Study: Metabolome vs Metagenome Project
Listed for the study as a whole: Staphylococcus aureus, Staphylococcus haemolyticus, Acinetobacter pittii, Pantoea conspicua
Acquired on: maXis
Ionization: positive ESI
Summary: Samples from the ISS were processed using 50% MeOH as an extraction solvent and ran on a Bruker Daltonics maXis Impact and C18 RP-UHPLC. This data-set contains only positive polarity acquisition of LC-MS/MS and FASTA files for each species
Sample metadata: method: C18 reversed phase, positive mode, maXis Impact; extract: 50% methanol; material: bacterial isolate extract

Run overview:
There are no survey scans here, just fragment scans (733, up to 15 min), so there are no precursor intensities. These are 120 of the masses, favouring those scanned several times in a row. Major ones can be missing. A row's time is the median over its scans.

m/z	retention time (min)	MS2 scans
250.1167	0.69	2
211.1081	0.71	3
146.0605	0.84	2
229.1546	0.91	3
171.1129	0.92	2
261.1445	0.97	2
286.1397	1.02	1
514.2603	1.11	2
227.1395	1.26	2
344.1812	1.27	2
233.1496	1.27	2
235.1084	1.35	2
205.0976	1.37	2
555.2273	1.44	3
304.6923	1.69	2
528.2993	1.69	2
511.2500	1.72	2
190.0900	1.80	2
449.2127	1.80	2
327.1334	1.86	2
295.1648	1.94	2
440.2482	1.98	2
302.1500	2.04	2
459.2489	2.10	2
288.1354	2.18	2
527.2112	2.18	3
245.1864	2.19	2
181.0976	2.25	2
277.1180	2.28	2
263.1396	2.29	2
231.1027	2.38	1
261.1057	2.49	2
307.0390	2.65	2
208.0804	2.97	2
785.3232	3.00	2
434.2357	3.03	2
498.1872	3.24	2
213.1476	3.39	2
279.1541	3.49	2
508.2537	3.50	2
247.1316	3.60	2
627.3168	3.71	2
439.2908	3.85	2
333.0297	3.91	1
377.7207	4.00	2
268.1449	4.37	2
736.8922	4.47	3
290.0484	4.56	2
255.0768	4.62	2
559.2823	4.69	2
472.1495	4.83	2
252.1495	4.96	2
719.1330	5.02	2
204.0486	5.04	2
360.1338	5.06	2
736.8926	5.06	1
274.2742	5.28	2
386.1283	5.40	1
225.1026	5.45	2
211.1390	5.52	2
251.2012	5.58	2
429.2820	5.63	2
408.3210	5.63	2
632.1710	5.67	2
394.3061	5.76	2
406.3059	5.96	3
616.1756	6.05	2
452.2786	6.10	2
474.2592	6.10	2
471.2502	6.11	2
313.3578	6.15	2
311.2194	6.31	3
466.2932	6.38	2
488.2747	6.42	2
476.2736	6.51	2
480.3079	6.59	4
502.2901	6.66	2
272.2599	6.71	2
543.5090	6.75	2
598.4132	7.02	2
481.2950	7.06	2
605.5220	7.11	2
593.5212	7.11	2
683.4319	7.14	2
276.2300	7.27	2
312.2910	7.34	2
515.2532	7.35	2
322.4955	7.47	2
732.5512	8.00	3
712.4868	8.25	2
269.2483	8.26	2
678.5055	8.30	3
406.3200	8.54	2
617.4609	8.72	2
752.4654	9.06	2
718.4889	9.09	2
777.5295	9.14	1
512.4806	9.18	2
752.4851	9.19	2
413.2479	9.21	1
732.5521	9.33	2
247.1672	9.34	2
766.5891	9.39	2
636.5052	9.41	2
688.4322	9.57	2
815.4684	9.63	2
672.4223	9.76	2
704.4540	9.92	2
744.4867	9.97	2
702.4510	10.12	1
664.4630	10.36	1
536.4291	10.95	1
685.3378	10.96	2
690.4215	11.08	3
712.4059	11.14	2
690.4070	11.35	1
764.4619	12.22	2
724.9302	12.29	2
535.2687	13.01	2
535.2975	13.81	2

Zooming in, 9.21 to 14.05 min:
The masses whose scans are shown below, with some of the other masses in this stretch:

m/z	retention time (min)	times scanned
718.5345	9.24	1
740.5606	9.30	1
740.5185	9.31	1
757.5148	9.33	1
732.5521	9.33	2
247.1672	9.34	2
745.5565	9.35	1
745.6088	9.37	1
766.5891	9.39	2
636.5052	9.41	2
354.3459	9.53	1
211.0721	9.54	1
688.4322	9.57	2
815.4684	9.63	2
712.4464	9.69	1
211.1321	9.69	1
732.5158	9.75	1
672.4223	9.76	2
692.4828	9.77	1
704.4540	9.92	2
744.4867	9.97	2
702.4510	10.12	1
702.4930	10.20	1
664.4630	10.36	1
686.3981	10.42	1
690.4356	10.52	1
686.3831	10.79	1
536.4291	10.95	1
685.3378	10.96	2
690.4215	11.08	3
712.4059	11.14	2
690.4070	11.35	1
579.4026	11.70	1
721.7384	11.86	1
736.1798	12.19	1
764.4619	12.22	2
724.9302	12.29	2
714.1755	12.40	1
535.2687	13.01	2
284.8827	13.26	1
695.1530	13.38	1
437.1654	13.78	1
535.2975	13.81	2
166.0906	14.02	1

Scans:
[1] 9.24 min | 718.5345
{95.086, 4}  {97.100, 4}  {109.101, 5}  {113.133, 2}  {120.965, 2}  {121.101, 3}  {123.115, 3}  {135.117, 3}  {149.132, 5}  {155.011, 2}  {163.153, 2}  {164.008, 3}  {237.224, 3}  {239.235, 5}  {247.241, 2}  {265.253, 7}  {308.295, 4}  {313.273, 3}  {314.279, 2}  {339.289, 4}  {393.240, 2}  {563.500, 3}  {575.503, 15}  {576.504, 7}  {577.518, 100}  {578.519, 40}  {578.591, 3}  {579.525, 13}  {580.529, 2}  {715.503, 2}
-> Lipid: PE 34:1 (C39H76NO8P, [M+H]+).
Assigned peaks: m/z 577.518 C37H69O4+; m/z 575.503 C37H67O4+; m/z 339.289 C21H39O3+; m/z 265.253 C18H33O+; m/z 239.235 C16H31O+; m/z 149.132 C11H17+; m/z 109.101 C8H13+; m/z 95.086 C7H11+

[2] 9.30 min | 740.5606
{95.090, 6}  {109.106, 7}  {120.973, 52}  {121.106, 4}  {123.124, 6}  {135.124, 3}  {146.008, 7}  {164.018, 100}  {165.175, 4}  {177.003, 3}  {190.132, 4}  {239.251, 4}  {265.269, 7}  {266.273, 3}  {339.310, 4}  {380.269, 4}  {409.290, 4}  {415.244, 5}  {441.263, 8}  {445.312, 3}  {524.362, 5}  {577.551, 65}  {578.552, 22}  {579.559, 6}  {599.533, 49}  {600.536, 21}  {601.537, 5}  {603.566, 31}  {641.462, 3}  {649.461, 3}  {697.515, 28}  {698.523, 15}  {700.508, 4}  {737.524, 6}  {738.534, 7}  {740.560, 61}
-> Best ion formula, uncertain: C40H80NNaO7P+.
Assigned peaks: m/z 740.560 precursor; m/z 697.515 C38H75NaO7P+ (C2H5N lost); m/z 603.566 C38H76NaO3+; m/z 599.533 C38H72NaO3+

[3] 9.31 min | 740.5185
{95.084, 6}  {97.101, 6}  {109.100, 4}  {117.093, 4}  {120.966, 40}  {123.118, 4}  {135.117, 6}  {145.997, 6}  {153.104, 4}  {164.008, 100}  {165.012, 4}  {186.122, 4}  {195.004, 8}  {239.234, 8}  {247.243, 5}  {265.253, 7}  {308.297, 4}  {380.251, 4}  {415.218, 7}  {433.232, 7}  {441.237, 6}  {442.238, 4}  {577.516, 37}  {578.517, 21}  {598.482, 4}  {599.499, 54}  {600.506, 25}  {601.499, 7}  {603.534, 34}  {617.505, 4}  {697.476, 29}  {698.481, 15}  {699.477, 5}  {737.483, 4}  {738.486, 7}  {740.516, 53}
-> Appears at about the same time as scan 1, and the two masses fit one molecule, C39H76NO8P, as [M+H]+ there and [M+Na]+ here. So this ion is probably C39H76NNaO8P+.
Assigned peaks: m/z 740.516 precursor; m/z 697.476 C37H71NaO8P+ (C2H5N lost); m/z 603.534 C37H72NaO4+; m/z 600.506 C33H72NNaO4P+; m/z 599.499 C37H68NaO4+; m/z 441.237 C21H39NaO6P+; m/z 265.253 C18H33O+; m/z 247.243 C18H31+; m/z 195.004 C3H9NaO6P+; m/z 164.008 C2H8NNaO4P+; m/z 135.117 C10H15+; m/z 109.100 C8H13+; m/z 97.101 C7H13+

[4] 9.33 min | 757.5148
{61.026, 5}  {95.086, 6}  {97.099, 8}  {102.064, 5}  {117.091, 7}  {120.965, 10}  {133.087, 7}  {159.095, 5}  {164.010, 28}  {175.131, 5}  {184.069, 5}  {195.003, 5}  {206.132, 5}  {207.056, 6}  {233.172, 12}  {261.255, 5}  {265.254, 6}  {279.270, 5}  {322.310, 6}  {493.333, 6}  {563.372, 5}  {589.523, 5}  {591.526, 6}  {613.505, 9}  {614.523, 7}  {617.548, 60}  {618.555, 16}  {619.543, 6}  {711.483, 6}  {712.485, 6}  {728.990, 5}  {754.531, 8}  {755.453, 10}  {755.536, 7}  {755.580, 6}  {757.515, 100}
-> Low-mass fragments fit 133.087 C6H13O3+, 117.091 C6H13O2+, 95.086 C7H11+. No formula scored well. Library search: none.

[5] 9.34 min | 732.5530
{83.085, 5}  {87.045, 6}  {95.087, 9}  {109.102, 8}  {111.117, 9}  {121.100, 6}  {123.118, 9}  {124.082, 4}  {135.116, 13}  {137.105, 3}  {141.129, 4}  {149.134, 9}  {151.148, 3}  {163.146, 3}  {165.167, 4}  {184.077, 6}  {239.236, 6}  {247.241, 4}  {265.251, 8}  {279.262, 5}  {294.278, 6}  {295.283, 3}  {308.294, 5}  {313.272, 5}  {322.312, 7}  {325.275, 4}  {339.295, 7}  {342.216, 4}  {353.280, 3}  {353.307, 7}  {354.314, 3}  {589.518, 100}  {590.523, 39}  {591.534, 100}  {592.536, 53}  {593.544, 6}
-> Ion formula C40H79NO8P+; adduct and structure open.
Assigned peaks: m/z 591.534 C38H71O4+; m/z 589.518 C38H69O4+; m/z 325.275 C20H37O3+; m/z 322.312 C21H40NO+; m/z 313.272 C19H37O3+; m/z 308.294 C20H38NO+; m/z 294.278 C19H36NO+; m/z 265.251 C18H33O+; m/z 247.241 C18H31+; m/z 239.236 C16H31O+; m/z 135.116 C10H15+; m/z 121.100 C9H13+; m/z 111.117 C8H15+; m/z 109.102 C8H13+; m/z 87.045 C4H7O2+; m/z 83.085 C6H11+

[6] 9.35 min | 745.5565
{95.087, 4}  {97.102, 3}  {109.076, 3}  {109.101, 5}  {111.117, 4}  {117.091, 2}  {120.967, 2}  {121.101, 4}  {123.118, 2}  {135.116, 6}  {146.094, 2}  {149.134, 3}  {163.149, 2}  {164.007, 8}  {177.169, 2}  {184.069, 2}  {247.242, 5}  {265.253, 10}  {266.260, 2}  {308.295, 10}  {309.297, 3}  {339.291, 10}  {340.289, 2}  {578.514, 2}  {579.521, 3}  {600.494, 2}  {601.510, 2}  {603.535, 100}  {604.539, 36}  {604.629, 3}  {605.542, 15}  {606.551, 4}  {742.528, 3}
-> Low-mass fragments fit 135.116 C10H15+, 109.101 C8H13+. No formula scored well. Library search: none.

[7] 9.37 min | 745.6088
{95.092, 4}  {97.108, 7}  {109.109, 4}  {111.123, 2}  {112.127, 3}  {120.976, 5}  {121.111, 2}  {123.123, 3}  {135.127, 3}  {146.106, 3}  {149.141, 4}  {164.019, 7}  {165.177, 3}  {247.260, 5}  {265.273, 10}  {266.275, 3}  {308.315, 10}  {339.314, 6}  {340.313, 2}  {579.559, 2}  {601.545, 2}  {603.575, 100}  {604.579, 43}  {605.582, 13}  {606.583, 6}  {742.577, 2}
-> Candidate ion formulas, none certain: C45H81N2O6+, score 0.09. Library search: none.

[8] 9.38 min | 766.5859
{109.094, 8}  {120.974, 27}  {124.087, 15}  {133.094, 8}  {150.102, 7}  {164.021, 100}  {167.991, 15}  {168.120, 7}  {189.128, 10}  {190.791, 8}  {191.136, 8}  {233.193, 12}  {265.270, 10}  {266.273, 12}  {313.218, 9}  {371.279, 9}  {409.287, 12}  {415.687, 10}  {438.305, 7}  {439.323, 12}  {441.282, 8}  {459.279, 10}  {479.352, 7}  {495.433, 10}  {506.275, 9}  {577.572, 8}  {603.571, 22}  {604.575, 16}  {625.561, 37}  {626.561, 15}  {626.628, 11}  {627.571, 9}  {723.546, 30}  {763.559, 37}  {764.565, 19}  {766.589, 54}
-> Low-mass fragments fit 150.102 C8H12N3+, 124.087 C6H10N3+. No formula scored well. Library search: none.

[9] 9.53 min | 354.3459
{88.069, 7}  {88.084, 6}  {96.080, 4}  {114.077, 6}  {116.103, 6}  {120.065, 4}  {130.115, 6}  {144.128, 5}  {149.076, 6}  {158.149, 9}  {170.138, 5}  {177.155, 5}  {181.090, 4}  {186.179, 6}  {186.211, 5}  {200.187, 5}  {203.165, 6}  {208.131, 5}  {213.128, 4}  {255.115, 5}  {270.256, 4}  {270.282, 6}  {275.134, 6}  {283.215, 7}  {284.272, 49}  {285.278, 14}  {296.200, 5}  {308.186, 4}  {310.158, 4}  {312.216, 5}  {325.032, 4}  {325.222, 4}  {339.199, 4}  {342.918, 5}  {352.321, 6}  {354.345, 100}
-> Low-mass fragments fit 120.065 C4H10NO3+, 96.080 C6H10N+. No formula scored well. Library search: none.

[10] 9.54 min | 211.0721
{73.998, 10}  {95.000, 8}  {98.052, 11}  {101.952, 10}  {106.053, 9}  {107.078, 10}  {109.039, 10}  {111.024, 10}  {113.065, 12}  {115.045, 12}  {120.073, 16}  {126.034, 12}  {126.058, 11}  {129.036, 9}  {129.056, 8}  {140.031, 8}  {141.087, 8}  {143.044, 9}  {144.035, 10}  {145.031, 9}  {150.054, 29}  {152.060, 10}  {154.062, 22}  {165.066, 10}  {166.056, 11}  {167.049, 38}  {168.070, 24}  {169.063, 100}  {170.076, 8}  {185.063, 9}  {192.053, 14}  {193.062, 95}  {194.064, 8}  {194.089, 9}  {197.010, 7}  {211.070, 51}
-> Mass differences fit H2O to 193.062. Low-mass fragments fit 143.044 C5H7N2O3+. No formula scored well. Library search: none.

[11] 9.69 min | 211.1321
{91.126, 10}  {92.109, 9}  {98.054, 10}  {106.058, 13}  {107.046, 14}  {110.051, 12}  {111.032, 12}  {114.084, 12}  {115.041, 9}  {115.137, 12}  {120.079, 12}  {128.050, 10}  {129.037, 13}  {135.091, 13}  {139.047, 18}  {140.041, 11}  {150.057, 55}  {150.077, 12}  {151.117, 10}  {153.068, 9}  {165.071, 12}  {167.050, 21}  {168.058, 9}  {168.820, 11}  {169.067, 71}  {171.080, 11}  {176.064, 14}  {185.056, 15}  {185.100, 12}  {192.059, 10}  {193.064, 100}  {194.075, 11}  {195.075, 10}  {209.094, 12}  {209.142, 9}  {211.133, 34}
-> No formula scored well. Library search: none.

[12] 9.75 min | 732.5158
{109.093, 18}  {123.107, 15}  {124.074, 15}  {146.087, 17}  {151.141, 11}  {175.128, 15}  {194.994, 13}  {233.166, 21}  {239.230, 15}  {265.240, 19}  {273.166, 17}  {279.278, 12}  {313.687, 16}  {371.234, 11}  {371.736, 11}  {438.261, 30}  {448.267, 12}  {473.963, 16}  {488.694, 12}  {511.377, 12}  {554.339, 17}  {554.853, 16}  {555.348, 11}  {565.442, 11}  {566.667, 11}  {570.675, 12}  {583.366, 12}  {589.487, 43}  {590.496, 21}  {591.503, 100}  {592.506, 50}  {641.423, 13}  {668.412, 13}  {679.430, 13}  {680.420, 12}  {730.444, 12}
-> Best ion formula, uncertain: C39H75NO9P+.

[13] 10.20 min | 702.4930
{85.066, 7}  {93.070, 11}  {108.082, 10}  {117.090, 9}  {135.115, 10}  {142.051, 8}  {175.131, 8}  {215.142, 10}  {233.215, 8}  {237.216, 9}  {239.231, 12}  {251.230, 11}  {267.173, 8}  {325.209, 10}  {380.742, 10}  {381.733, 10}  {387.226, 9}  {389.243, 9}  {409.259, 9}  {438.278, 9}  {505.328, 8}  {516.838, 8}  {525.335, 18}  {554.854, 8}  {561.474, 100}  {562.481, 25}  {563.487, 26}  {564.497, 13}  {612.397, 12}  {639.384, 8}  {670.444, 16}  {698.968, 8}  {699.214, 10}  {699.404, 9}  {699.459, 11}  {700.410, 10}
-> Mass differences fit C2H8NO4P to 561.474. Low-mass fragments fit 93.070 C7H9+. No formula scored well. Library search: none.

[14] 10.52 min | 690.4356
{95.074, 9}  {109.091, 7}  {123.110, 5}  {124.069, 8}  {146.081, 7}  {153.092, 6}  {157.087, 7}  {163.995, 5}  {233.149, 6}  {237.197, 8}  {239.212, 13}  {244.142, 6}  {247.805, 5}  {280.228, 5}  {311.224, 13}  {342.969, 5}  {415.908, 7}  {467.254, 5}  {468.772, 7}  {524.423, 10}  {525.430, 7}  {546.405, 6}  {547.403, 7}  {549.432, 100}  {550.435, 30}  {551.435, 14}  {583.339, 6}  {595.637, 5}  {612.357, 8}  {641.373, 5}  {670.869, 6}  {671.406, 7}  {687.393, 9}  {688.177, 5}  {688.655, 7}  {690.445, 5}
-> Low-mass fragments fit 157.087 C8H13O3+, 146.081 C6H12NO3+. No formula scored well. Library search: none.

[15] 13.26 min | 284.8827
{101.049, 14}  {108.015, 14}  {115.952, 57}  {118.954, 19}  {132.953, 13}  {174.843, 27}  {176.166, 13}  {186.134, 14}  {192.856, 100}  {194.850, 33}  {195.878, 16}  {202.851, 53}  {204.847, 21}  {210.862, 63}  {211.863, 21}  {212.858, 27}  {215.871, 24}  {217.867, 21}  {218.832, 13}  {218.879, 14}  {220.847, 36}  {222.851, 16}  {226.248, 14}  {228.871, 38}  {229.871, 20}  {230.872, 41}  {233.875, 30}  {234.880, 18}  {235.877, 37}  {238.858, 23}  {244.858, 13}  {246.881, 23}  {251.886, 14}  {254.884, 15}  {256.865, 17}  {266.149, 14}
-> Reads as inorganic or metal-containing ion.

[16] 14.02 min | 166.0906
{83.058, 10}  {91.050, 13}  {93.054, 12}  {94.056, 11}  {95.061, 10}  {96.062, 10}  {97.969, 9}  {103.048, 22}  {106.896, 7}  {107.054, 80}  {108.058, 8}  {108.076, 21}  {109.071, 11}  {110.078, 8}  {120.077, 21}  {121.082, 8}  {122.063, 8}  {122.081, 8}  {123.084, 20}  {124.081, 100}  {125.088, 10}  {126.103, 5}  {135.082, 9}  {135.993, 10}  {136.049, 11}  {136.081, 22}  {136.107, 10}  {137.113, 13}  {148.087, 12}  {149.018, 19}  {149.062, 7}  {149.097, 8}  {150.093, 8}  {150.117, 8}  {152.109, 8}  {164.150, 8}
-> Mass differences fit CH2O to 136.081, C2H2O to 124.081, HNCO to 123.084. No formula scored well. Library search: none.

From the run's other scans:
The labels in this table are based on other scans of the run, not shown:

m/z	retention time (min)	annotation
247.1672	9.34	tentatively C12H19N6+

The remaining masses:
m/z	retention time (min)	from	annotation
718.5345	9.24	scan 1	PE 34:1, C39H76NO8P [M+H]+
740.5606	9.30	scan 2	tentatively C40H80NNaO7P+
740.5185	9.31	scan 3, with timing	probably [M+Na]+ of the molecule that gives 718.5345 (PE 34:1)
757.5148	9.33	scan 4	unlabelled
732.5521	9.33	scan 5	C40H79NO8P+
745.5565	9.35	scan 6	unlabelled
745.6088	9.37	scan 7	unlabelled
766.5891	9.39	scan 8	unlabelled
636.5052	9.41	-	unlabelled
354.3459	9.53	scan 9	unlabelled
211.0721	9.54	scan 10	unlabelled
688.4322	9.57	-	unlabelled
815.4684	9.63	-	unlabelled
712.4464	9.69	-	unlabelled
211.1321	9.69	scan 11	unlabelled
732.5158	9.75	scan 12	tentatively C39H75NO9P+
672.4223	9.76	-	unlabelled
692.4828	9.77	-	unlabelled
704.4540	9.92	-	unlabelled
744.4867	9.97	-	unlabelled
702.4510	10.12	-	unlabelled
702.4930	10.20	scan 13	unlabelled
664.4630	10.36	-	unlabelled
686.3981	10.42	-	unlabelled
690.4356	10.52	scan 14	unlabelled
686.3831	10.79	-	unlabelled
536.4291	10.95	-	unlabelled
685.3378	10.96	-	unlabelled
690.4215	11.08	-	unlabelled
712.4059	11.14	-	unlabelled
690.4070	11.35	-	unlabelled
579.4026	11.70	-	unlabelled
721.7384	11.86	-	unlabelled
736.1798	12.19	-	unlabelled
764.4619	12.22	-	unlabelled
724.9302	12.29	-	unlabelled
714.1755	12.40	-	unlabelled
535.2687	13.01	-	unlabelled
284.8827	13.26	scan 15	probably an inorganic or metal-containing ion
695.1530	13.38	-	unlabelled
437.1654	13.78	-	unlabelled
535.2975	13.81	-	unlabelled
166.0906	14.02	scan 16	unlabelled

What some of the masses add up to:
- At 9.24 min, 2 masses probably come from one molecule, PE 34:1 (C39H76NO8P): 718.5345 [M+H]+ and 740.5185 [M+Na]+.